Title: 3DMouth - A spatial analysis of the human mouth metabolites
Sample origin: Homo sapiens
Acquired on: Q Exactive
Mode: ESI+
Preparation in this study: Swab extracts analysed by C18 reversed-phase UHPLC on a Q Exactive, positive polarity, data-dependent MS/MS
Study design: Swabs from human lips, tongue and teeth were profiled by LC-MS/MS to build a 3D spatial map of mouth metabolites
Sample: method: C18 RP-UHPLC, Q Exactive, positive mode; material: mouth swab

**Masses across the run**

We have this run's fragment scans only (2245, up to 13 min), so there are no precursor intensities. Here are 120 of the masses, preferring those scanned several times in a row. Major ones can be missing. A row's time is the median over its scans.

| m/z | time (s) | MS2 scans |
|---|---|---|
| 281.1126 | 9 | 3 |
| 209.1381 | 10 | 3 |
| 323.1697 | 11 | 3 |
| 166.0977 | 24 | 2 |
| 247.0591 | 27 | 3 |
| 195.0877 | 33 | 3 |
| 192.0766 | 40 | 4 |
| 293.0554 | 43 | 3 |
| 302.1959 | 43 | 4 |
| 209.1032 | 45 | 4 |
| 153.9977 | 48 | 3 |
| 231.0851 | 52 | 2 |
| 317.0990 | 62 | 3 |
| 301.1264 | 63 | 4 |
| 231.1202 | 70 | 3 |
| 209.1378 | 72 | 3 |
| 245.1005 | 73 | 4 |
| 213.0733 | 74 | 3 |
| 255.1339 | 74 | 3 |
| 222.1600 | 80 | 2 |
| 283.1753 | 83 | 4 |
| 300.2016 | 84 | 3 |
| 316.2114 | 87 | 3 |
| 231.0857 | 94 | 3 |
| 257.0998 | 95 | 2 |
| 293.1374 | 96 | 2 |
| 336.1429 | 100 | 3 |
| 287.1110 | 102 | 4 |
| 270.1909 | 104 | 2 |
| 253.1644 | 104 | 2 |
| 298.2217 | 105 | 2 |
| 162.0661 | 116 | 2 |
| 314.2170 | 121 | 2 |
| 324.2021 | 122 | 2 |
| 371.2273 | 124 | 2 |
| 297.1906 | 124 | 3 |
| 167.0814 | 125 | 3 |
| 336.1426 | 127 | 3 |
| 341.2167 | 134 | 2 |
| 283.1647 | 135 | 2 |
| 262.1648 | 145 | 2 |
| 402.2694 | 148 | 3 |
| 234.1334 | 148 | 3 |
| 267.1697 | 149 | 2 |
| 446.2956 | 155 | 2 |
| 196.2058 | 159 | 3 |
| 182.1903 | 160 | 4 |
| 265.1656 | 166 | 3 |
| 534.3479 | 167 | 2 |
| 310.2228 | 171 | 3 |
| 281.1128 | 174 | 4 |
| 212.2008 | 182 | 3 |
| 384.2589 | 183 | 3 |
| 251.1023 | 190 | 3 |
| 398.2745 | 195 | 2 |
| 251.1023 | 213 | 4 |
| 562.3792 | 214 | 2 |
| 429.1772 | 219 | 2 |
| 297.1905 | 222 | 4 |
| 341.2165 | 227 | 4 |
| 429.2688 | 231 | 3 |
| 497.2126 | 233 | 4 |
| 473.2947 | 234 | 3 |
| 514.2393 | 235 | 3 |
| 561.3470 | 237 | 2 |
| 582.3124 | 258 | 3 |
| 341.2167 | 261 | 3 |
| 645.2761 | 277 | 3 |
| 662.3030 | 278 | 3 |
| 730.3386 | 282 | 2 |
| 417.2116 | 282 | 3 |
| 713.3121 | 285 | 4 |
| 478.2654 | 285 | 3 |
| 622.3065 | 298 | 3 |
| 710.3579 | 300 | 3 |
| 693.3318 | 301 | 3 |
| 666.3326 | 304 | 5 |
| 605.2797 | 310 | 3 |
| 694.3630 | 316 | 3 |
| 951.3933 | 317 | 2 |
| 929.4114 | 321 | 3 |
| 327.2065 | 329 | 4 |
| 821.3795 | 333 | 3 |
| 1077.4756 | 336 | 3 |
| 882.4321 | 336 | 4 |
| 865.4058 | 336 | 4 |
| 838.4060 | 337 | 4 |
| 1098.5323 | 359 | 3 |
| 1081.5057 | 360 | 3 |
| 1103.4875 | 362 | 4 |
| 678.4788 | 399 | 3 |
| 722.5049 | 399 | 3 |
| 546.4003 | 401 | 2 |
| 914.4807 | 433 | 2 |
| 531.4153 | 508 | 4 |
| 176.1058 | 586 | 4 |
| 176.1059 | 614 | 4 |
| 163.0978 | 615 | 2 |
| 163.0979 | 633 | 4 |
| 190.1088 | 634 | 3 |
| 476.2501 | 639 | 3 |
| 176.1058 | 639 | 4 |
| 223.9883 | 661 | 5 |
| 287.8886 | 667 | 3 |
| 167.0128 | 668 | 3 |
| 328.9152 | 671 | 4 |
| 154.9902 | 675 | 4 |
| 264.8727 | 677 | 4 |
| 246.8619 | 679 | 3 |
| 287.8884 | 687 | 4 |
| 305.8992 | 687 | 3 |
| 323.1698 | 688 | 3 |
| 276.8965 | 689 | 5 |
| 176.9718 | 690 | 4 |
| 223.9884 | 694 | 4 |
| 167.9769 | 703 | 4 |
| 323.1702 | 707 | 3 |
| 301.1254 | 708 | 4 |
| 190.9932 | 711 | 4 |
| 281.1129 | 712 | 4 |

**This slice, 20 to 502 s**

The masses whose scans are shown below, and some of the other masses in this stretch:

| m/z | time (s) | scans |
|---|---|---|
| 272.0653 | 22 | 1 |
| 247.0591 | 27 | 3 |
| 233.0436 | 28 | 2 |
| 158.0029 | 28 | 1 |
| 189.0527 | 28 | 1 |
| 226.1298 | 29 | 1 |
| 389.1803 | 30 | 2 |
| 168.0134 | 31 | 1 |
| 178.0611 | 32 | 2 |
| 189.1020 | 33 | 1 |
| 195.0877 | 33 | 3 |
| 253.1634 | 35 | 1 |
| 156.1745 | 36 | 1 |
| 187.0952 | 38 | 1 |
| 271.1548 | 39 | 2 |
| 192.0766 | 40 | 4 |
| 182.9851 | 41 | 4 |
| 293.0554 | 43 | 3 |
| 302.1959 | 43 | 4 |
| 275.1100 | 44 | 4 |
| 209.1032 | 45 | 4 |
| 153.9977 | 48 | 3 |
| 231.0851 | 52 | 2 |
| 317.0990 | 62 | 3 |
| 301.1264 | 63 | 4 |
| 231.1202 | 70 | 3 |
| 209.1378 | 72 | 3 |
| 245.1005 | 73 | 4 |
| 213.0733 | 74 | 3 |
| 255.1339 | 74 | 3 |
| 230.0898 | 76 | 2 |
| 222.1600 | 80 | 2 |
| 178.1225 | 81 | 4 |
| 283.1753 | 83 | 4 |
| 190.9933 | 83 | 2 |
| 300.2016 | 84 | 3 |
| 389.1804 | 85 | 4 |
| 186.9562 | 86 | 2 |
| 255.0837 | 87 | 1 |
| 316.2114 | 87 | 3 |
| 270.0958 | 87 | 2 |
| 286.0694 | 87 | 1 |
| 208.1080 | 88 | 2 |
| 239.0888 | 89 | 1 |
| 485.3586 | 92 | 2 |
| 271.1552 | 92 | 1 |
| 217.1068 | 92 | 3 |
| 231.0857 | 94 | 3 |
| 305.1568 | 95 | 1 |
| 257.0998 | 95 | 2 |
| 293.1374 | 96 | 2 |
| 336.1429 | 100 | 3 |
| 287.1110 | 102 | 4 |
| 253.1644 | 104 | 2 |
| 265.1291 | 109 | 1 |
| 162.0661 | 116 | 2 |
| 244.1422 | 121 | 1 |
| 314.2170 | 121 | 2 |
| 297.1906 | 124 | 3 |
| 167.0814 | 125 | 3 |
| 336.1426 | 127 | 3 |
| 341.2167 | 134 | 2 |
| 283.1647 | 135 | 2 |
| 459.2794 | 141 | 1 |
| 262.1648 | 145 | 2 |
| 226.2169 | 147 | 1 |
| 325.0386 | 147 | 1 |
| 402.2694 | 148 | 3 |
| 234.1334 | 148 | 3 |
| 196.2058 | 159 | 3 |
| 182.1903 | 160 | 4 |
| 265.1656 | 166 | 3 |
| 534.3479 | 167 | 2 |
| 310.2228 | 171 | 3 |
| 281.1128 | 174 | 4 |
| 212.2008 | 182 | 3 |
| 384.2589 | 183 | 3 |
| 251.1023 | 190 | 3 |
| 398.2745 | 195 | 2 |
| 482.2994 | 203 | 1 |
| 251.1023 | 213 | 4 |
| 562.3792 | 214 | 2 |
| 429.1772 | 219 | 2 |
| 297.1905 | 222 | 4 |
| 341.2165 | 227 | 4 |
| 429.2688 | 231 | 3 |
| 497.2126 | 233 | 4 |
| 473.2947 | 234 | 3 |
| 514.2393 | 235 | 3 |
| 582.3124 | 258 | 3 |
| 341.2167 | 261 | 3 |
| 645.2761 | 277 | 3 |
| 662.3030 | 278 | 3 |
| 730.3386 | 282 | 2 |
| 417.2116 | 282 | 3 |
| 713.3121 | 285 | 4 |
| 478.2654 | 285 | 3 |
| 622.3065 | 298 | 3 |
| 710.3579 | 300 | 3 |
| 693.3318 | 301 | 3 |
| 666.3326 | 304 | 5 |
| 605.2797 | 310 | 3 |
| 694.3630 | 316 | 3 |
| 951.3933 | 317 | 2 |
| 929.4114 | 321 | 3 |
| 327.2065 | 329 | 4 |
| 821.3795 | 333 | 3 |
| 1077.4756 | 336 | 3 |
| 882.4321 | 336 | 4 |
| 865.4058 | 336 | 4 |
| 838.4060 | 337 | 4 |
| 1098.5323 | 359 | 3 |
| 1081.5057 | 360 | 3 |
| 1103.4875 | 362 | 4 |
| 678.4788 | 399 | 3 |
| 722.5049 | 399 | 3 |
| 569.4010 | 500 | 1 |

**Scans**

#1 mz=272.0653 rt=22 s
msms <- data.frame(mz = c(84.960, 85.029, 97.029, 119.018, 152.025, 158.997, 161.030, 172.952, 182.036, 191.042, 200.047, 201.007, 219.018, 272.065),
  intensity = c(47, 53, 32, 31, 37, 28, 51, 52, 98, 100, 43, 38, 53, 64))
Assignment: Composition C11H11N3NaO4+; not identified further. Another ion of the same compound would help confirm this.
Peak formulas, by exact mass:
  85.029 C4H5O2+
  97.029 C5H5O2+
  191.042 C7H8N2NaO3+
  200.047 C10H6N3O2+
  272.065 C11H11N3NaO4+ precursor

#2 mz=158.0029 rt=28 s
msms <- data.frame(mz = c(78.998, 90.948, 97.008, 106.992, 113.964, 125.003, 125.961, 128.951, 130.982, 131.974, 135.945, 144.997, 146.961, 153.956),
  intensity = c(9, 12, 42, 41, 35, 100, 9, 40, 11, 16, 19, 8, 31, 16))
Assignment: Likely inorganic or metal-containing ion. This scan alone may not settle the call.

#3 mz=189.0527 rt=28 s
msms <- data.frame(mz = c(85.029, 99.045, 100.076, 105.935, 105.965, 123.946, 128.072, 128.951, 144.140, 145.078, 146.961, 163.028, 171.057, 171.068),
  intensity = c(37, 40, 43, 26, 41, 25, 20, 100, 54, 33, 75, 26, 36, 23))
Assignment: No confident match or formula.

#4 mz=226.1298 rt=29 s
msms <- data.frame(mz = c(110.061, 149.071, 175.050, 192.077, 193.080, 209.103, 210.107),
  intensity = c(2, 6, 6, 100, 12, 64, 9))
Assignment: Ion formula probably C9H16N5O2+. Some main peaks are unassigned, so the spectrum may be mixed.

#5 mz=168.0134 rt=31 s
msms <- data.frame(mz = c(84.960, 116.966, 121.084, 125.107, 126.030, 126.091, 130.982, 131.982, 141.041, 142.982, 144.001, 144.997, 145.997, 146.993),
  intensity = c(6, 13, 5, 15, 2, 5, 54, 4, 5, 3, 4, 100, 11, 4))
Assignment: Likely inorganic or metal-containing ion. This scan alone may not settle the call.

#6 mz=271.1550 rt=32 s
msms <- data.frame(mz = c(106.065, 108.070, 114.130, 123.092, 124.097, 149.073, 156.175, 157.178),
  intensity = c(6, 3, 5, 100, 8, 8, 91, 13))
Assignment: Ion formula probably C15H19N4O+.

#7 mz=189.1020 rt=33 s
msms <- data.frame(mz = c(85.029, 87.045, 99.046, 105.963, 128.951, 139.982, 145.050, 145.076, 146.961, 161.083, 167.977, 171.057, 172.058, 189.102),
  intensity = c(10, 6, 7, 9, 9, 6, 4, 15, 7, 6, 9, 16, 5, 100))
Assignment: C11H13N2O+; most likely C11H12N2O as [M+H]+. No structure assigned.

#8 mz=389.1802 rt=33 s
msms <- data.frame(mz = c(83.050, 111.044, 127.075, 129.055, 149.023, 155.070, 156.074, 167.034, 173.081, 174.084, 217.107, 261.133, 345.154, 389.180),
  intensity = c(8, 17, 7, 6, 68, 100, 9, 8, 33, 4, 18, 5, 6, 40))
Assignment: [M+H]+ of C18H28O9; best candidate, uncertain: 1,4,7,14,17-pentaoxacyclotricosane-8,13,18,23-tetrone, O=C1CCCCC(=O)OCCOC(=O)CCCCC(=O)OCCOCCO1.
Peak formulas, by exact mass:
  83.050 C5H7O+
  111.044 C6H7O2+
  127.075 C7H11O2+
  129.055 C6H9O3+
  149.023 C8H5O3+
  167.034 C8H7O4+
  217.107 C10H17O5+
  261.133 C12H21O6+
  345.154 C16H25O8+
  389.180 C18H29O9+ precursor
Candidates for C18H28O9 [M+H]+, with the chance of each:
  1,4,7,14,17-pentaoxacyclotricosane-8,13,18,23-tetrone, O=C1CCCCC(=O)OCCOC(=O)CCCCC(=O)OCCOCCO1 (0.65)
  none of these (0.35)

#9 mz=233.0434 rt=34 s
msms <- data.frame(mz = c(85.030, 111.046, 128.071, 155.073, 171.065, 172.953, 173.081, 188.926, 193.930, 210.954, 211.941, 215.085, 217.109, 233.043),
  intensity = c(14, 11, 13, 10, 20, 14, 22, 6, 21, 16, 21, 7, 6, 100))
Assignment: Likely inorganic or metal-containing ion. This scan alone may not settle the call.

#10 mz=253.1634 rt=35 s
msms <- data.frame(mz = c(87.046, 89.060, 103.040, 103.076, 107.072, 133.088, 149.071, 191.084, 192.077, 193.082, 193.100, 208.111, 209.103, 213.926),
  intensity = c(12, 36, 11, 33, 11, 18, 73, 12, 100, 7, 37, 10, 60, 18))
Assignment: Composition C11H25O6+; not identified further.

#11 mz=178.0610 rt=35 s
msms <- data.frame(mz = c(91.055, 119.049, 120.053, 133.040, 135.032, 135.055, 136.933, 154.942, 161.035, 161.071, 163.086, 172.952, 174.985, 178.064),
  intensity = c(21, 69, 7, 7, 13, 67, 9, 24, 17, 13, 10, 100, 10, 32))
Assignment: Composition C8H8N3O2+; not identified further.

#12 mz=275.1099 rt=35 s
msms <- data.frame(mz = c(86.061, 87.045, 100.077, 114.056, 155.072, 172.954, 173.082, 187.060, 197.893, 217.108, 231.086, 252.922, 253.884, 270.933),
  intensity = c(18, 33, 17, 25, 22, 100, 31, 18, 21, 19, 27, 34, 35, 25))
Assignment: Ion formula probably C12H19O7+. May be an in-source fragment.

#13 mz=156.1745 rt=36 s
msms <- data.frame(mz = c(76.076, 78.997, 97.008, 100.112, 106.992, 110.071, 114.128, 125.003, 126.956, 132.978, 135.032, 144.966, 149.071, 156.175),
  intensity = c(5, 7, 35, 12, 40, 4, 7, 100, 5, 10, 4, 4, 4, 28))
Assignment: Composition C10H22N+; not identified further. Some main peaks are unassigned, so the spectrum may be mixed.

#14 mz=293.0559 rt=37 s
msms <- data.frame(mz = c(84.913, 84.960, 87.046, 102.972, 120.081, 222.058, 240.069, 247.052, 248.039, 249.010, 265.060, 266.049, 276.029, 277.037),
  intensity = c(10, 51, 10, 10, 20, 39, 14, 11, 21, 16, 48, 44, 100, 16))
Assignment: Likely iron adduct ion: FeC10H18N2O3Na+.

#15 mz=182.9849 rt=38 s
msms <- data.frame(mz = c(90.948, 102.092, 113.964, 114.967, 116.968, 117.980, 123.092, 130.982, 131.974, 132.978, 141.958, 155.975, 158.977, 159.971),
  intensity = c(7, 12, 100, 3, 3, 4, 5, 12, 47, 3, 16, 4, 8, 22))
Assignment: Likely inorganic or metal-containing ion.

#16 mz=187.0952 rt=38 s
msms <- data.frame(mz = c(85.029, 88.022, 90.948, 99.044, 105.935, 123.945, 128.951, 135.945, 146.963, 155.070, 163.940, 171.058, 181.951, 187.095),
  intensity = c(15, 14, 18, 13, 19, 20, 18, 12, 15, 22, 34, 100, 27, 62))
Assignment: Likely inorganic or metal-containing ion. This scan alone may not settle the call.

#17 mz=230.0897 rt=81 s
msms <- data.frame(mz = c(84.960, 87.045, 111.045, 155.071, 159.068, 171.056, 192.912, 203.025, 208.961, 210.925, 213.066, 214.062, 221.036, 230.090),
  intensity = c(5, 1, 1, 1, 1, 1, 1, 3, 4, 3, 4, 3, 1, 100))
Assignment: Composition C10H13N3NaO2+; not identified further. Another ion of the same compound would help confirm this.

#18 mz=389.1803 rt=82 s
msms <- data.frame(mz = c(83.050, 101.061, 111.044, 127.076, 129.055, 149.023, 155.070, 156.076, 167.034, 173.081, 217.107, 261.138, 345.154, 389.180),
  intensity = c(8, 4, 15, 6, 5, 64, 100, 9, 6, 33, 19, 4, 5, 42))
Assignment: [M+H]+ of C18H28O9; best candidate, uncertain: 1,4,7,14,17-pentaoxacyclotricosane-8,13,18,23-tetrone, O=C1CCCCC(=O)OCCOC(=O)CCCCC(=O)OCCOCCO1.
Peak formulas, by exact mass:
  83.050 C5H7O+
  111.044 C6H7O2+
  127.076 C7H11O2+
  129.055 C6H9O3+
  149.023 C8H5O3+
  167.034 C8H7O4+
  217.107 C10H17O5+
  345.154 C16H25O8+
  389.180 C18H29O9+ precursor
Candidates for C18H28O9 [M+H]+, with the chance of each:
  1,4,7,14,17-pentaoxacyclotricosane-8,13,18,23-tetrone, O=C1CCCCC(=O)OCCOC(=O)CCCCC(=O)OCCOCCO1 (0.65)
  none of these (0.35)

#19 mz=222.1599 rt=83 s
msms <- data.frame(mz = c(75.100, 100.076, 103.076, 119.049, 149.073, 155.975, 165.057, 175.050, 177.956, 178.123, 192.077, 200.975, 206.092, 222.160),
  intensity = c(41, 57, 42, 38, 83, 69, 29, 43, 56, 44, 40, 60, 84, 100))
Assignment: C12H20N3O+; most likely C12H19N3O as [M+H]+. No structure assigned.

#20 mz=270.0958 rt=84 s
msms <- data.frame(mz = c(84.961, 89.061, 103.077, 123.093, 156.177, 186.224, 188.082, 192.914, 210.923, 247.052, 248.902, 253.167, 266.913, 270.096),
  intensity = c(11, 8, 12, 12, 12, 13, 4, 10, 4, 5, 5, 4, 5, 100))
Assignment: Fragments with one fitting formula: 123.093 C7H11N2+, 89.061 C4H9O2+. Possible markers: 89.061 (polyethylene glycol unit).

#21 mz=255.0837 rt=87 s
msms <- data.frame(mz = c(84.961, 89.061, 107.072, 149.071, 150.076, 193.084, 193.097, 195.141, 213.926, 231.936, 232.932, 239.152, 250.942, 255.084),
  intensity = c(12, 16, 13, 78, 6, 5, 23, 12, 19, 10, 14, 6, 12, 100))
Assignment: Ion formula probably C10H16NaO6+. Another ion of the same compound would help confirm this. Some main peaks are unassigned, so the spectrum may be mixed.

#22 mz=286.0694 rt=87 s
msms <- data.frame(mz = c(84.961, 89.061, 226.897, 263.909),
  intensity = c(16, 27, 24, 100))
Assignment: Likely inorganic or metal-containing ion. This scan alone may not settle the call.

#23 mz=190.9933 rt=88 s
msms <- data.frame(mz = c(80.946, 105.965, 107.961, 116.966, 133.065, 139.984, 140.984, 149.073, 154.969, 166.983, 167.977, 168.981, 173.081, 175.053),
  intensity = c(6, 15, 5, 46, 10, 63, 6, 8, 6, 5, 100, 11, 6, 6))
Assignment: Likely inorganic or metal-containing ion.

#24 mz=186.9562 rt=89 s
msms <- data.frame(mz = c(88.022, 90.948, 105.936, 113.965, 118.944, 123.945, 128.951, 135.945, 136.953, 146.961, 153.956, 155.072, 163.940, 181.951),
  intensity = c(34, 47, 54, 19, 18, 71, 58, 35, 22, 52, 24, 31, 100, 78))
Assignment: Likely inorganic or metal-containing ion.

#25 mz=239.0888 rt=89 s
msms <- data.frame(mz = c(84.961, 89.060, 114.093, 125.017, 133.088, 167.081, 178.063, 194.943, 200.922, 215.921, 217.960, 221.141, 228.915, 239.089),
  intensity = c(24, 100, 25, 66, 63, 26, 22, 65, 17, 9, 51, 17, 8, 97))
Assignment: Ion formula probably C10H16NaO5+. Another ion of the same compound would help confirm this. Some main peaks are unassigned, so the spectrum may be mixed.

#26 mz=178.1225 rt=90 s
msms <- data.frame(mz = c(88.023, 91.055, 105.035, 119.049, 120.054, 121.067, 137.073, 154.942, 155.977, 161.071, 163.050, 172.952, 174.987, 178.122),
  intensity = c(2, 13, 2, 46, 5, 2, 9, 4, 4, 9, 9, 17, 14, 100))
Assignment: Composition C11H16NO+; not identified further.

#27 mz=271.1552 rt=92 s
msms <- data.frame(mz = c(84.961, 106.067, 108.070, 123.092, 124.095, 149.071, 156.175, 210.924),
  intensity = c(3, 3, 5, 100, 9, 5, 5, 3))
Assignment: Ion formula probably C15H19N4O+.
Peak formulas, by exact mass:
  123.092 C7H11N2+
  149.071 C8H9N2O+
Candidates for C15H18N4O [M+H]+, with the chance of each:
  1,3-bis(5-amino-2-methylphenyl)urea, Cc1ccc(N)cc1NC(=O)Nc1cc(N)ccc1C (0.23)
  1,3-bis(3-amino-4-methylphenyl)urea, Cc1ccc(NC(=O)Nc2ccc(C)c(N)c2)cc1N (0.07)
  none of these (0.70)

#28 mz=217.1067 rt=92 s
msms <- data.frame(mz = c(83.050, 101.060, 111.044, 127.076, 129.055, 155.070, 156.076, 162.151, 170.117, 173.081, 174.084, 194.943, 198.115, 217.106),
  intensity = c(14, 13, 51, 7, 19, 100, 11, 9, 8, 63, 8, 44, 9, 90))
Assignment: Ion formula probably C10H17O5+.
Peak formulas, by exact mass:
  83.050 C5H7O+
  101.060 C5H9O2+
  111.044 C6H7O2+
  127.076 C7H11O2+
  129.055 C6H9O3+
  217.106 C10H17O5+ precursor

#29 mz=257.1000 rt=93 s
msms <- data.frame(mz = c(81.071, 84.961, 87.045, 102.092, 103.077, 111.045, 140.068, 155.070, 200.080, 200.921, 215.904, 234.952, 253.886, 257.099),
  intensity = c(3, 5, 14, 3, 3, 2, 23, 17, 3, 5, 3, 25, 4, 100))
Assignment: Composition C10H18NaO6+; not identified further. Another ion of the same compound would help confirm this.

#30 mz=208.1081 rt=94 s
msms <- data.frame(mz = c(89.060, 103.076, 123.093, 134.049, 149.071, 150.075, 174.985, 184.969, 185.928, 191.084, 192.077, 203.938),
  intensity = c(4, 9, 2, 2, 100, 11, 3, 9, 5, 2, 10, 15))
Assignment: C10H14N3O2+; most likely C10H13N3O2 as [M+H]+. No structure assigned.
Peak formulas, by exact mass:
  103.076 C5H11O2+
  149.071 C8H9N2O+
  192.077 C9H10N3O2+

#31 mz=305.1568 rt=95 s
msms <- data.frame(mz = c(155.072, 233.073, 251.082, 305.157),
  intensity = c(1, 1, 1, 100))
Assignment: Ion formula probably C12H26NaO7+. This scan alone may not settle the call.

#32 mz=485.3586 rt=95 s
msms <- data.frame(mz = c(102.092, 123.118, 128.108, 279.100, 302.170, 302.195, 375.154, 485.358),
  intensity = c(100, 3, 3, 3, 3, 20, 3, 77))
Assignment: Likely CC1(C)CC(OC(=O)CCC(=O)OC2CC(C)(C)N(CCO)C(C)(C)C2)CC(C)(C)N1CCO (C26H48N2O6, [M+H]+). Class: Piperidines.
Peak formulas, by exact mass:
  102.092 C5H12NO+
  302.195 C15H28NO5+ from *OC(=O)CCC(=O)OC1CC(C)(C)N(CCO)C(C)(C)C1
  485.358 C26H49N2O6+ precursor
Candidates for C26H48N2O6 [M+H]+, with the chance of each:
  CC1(C)CC(OC(=O)CCC(=O)OC2CC(C)(C)N(CCO)C(C)(C)C2)CC(C)(C)N1CCO (0.71)
  CCON1C(C)(C)CC(OC(=O)CCC(=O)OC2CC(C)(C)N(OCC)C(C)(C)C2)CC1(C)C (0.04)
  none of these (0.25)

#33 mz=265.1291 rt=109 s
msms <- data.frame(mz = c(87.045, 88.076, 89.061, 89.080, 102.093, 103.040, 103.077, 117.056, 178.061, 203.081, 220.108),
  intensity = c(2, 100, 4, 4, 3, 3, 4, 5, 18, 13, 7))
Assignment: C12H17N4O3+; most likely C12H16N4O3 as [M+H]+. No structure assigned.
Peak formulas, by exact mass:
  88.076 C4H10NO+
  103.077 C5H11O2+
  117.056 C5H9O3+
  178.061 C8H8N3O2+
  203.081 C11H11N2O2+
  220.108 C11H14N3O2+
Candidates for C12H16N4O3 [M+H]+, with the chance of each:
  NC(=O)Nc1cccc(NC(=O)N2CCOCC2)c1 (in silico) (0.10)
  NC(=O)Nc1ccc(NC(=O)N2CCOCC2)cc1 (in silico) (0.03)
  none of these (0.87)

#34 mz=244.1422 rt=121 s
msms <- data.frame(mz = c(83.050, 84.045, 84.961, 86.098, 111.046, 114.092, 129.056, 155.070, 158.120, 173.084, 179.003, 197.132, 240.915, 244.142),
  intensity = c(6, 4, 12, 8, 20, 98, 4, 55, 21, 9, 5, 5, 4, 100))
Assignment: C12H19N3NaO+; most likely C12H19N3O as [M+Na]+. No structure assigned. Another ion of the same compound would help confirm this.
Peak formulas, by exact mass:
  83.050 C5H7O+
  84.045 C4H6NO+
  86.098 C5H12N+
  114.092 C6H12NO+
  244.142 C12H19N3NaO+ precursor

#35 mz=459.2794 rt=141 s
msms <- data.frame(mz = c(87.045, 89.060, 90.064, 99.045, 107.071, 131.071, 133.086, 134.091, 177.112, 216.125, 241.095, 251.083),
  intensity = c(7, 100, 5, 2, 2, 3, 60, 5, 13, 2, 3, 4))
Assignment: decaethylene glycol, OCCOCCOCCOCCOCCOCCOCCOCCOCCOCCO; C20H42O11, [M+H]+. No standard was run. Class: Organooxygen compounds.
Peak formulas, by exact mass:
  87.045 C4H7O2+
  89.060 C4H9O2+ from *CCOCCO
  177.112 C8H17O4+ from *CCOCCOCCOCCO
Candidates for C20H42O11 [M+H]+, with the chance of each:
  decaethylene glycol, OCCOCCOCCOCCOCCOCCOCCOCCOCCOCCO (0.90)
  none of these (0.10)

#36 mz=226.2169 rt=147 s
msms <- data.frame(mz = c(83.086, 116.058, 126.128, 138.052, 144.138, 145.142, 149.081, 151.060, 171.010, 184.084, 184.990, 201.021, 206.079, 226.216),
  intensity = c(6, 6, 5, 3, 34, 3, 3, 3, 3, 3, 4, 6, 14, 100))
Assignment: C14H28NO+; most likely C14H27NO as [M+H]+. No structure assigned.
Peak formulas, by exact mass:
  83.086 C6H11+
  126.128 C8H16N+
  144.138 C8H18NO+
  226.216 C14H28NO+ precursor
Candidates for C14H27NO [M+H]+, with the chance of each:
  2-(dicyclohexylamino)ethanol, OCCN(C1CCCCC1)C1CCCCC1 (0.27)
  N-cyclohexyloctanamide, CCCCCCCC(=O)NC1CCCCC1 (0.05)
  none of these (0.68)

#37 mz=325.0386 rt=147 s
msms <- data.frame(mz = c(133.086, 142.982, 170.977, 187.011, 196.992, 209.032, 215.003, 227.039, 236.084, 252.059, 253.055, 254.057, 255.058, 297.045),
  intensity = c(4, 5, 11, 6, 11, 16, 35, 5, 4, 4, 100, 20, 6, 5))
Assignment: Ranked ion formulas (unconfirmed): C14H14ClN2O3S+ 0.15.

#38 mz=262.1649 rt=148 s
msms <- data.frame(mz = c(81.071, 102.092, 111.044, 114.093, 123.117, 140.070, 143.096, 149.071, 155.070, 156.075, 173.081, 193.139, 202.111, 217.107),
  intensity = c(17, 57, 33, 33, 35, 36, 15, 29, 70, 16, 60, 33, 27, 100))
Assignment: Ion formula probably C12H24NO5+. This scan alone may not settle the call.
Peak formulas, by exact mass:
  81.071 C6H9+
  111.044 C6H7O2+
  123.117 C9H15+
  217.107 C10H17O5+

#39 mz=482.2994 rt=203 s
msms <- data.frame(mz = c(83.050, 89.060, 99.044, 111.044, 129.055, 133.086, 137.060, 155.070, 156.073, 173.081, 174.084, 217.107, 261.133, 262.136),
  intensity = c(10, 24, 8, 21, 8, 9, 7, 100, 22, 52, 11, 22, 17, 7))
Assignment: Composition C22H44NO10+; not identified further.
Peak formulas, by exact mass:
  83.050 C5H7O+
  89.060 C4H9O2+
  99.044 C5H7O2+
  111.044 C6H7O2+
  129.055 C6H9O3+
  137.060 C8H9O2+
  217.107 C10H17O5+
  261.133 C12H21O6+

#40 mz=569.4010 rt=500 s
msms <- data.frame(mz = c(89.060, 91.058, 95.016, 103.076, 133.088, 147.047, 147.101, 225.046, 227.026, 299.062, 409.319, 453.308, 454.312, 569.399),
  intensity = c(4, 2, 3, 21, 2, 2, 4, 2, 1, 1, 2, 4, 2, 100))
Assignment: C30H58NaO8+; most likely C30H58O8 as [M+Na]+. No structure assigned. Another ion of the same compound would help confirm this.
Peak formulas, by exact mass:
  103.076 C5H11O2+
  147.101 C7H15O3+
  409.319 C21H45O7+
  569.399 C30H58NaO8+ precursor

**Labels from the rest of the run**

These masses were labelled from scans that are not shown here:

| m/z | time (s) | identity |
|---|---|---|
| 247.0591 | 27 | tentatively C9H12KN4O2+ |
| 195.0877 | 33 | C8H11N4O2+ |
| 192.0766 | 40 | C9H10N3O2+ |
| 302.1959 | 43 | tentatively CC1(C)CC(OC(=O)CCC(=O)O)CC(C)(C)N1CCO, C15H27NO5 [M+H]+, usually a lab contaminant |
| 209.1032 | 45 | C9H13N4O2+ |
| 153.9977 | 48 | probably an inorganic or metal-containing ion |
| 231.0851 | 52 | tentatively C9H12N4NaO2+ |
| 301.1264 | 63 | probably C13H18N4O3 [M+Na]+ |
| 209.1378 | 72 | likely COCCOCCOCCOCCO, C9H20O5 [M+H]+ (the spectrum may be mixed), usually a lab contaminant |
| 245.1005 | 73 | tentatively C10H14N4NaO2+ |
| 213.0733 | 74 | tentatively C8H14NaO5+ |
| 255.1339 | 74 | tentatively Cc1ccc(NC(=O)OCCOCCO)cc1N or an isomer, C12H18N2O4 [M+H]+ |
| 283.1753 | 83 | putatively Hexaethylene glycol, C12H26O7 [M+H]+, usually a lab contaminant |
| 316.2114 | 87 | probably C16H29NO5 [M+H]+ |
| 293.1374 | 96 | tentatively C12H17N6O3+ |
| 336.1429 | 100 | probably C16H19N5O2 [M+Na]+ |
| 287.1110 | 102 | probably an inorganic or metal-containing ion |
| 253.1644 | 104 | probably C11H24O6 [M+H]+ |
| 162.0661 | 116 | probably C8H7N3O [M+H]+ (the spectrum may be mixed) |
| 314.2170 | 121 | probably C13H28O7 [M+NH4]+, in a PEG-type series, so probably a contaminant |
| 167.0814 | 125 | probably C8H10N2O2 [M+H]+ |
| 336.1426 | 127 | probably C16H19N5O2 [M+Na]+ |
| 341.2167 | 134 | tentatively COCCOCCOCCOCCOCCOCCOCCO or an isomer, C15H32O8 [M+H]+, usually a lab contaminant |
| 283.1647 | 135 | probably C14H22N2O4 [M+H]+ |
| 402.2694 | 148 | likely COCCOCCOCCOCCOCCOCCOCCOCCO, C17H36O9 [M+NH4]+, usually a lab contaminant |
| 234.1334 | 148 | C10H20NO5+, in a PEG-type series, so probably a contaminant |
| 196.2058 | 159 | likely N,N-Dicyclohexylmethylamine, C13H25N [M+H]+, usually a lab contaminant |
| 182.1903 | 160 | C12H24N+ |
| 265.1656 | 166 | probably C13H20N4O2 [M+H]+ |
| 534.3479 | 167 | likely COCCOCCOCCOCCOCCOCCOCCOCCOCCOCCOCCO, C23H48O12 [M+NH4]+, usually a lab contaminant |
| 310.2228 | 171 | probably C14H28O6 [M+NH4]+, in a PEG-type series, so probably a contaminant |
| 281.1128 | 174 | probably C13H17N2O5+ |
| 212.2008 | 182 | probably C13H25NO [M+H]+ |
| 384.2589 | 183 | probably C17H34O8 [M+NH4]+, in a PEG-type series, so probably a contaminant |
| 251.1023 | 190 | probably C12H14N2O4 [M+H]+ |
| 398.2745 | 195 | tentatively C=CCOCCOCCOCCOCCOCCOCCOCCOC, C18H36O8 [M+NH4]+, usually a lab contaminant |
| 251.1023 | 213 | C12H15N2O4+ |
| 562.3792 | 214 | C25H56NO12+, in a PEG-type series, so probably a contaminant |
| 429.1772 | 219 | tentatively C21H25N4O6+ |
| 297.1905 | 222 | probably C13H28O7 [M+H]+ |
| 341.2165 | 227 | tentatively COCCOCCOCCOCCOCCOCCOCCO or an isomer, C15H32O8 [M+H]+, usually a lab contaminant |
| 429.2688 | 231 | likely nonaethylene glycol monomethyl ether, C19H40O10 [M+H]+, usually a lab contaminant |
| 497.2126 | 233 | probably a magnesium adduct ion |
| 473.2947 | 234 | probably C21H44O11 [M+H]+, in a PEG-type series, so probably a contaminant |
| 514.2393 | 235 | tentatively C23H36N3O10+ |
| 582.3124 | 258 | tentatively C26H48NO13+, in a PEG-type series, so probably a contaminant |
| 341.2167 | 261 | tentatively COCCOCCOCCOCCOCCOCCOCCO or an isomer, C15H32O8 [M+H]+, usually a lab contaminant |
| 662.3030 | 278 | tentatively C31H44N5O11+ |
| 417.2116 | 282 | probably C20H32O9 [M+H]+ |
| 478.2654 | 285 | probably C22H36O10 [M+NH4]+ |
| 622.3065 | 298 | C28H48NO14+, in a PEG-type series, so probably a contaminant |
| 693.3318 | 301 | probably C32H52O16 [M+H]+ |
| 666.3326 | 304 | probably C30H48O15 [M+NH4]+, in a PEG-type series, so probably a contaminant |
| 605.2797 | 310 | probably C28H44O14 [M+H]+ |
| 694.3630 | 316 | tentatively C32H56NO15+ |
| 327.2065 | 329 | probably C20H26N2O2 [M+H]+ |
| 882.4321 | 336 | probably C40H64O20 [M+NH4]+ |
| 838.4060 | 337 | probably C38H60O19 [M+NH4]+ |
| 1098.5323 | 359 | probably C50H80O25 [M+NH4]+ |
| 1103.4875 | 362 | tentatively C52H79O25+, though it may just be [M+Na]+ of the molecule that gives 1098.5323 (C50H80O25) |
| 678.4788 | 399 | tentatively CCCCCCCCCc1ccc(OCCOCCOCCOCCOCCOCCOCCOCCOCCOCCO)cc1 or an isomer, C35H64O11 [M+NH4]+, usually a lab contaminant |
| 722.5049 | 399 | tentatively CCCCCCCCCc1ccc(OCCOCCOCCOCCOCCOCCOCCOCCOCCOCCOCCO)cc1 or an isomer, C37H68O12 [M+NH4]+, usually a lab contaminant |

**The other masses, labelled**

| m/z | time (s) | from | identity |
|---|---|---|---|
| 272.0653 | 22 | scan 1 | probably C11H11N3NaO4+ |
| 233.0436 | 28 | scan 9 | probably an inorganic or metal-containing ion |
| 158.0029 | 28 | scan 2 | probably an inorganic or metal-containing ion |
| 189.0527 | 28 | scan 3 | not assigned |
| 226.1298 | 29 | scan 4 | tentatively C9H16N5O2+ (the spectrum may be mixed) |
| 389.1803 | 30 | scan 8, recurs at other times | tentatively 1,4,7,14,17-pentaoxacyclotricosane-8,13,18,23-tetrone, C18H28O9 [M+H]+, usually a lab contaminant (perhaps background, or a peak's tail) |
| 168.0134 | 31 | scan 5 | probably an inorganic or metal-containing ion |
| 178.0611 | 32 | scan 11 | probably C8H8N3O2+ |
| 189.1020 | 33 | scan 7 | probably C11H12N2O [M+H]+ |
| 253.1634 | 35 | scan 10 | probably C11H25O6+ |
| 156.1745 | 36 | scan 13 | probably C10H22N+ (the spectrum may be mixed) |
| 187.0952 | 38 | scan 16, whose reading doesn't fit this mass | not assigned |
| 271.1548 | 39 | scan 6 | tentatively C15H19N4O+ |
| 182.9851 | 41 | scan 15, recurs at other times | probably an inorganic or metal-containing ion (perhaps background, or a peak's tail) |
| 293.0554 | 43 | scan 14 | probably an iron adduct ion |
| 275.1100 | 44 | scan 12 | tentatively C12H19O7+ |
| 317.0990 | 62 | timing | probably [M+K]+ of the molecule that gives 301.1264 (C13H18N4O3) |
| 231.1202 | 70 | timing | probably [M+Na]+ of the molecule that gives 209.1378 (likely COCCOCCOCCOCCO), usually a lab contaminant |
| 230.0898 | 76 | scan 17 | probably C10H13N3NaO2+ |
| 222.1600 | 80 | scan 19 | probably C12H19N3O [M+H]+ |
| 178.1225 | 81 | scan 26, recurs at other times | probably C11H16NO+ (perhaps background, or a peak's tail) |
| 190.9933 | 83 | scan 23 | probably an inorganic or metal-containing ion |
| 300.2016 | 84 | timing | probably [M+NH4]+ of the molecule that gives 283.1753 (putatively Hexaethylene glycol), usually a lab contaminant |
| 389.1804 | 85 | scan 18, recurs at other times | tentatively 1,4,7,14,17-pentaoxacyclotricosane-8,13,18,23-tetrone, C18H28O9 [M+H]+, usually a lab contaminant (perhaps background, or a peak's tail) |
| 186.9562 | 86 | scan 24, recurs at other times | probably an inorganic or metal-containing ion (perhaps background, or a peak's tail) |
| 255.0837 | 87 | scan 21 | tentatively C10H16NaO6+ (the spectrum may be mixed) |
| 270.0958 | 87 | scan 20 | not assigned |
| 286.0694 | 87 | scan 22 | probably an inorganic or metal-containing ion |
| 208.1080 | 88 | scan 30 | probably C10H13N3O2 [M+H]+ |
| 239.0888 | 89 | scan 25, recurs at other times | tentatively C10H16NaO5+ (the spectrum may be mixed) (perhaps background, or a peak's tail) |
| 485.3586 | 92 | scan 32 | likely CC1(C)CC(OC(=O)CCC(=O)OC2CC(C)(C)N(CCO)C(C)(C)C2)CC(C)(C)N1CCO, C26H48N2O6 [M+H]+, usually a lab contaminant |
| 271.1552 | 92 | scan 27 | tentatively C15H19N4O+ |
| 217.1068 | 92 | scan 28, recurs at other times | tentatively C10H17O5+ (perhaps background, or a peak's tail) |
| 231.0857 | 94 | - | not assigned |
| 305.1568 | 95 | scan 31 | tentatively C12H26NaO7+ |
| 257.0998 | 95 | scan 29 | probably C10H18NaO6+ |
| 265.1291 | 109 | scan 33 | probably C12H16N4O3 [M+H]+ |
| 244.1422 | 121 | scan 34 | probably C12H19N3O [M+Na]+ |
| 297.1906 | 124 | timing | probably [M+H]+ of the molecule that gives 314.2170 (C13H28O7), in a PEG-type series, so probably a contaminant |
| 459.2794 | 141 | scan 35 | decaethylene glycol, C20H42O11 [M+H]+, usually a lab contaminant |
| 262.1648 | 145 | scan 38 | tentatively C12H24NO5+, in a PEG-type series, so probably a contaminant |
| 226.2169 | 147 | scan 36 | probably C14H27NO [M+H]+ |
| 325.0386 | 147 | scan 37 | not assigned |
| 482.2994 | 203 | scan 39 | C22H44NO10+ |
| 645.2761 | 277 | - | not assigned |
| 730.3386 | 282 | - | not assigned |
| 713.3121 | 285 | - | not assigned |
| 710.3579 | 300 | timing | probably [M+NH4]+ of the molecule that gives 693.3318 (C32H52O16) |
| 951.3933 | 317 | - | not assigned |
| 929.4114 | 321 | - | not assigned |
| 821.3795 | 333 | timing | probably [M+H]+ of the molecule that gives 838.4060 (C38H60O19) |
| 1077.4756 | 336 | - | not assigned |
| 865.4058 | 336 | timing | probably [M+H]+ of the molecule that gives 882.4321 (C40H64O20) |
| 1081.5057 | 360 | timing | probably [M+H]+ of the molecule that gives 1098.5323 (C50H80O25) |
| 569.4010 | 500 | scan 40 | probably C30H58O8 [M+Na]+ |

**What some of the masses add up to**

- At 63 s, 2 masses probably come from one molecule, C13H18N4O3: 301.1264 [M+Na]+ and 317.0990 [M+K]+.
- At 72 s, 2 masses probably come from one molecule, likely COCCOCCOCCOCCO (C9H20O5), usually a lab contaminant: 209.1378 [M+H]+ and 231.1202 [M+Na]+.
- At 83 s, 2 masses probably come from one molecule, putatively Hexaethylene glycol (C12H26O7), usually a lab contaminant: 283.1753 [M+H]+ and 300.2016 [M+NH4]+.
- At 121 s, 2 masses probably come from one molecule, C13H28O7, in a PEG-type series, so probably a contaminant: 314.2170 [M+NH4]+ and 297.1906 [M+H]+.
- At 301 s, 2 masses probably come from one molecule, C32H52O16: 693.3318 [M+H]+ and 710.3579 [M+NH4]+.
- At 336 s, 2 masses probably come from one molecule, C40H64O20: 882.4321 [M+NH4]+ and 865.4058 [M+H]+.
- At 337 s, 2 masses probably come from one molecule, C38H60O19: 838.4060 [M+NH4]+ and 821.3795 [M+H]+.
- At 359 s, 2 masses probably come from one molecule, C50H80O25: 1098.5323 [M+NH4]+ and 1081.5057 [M+H]+.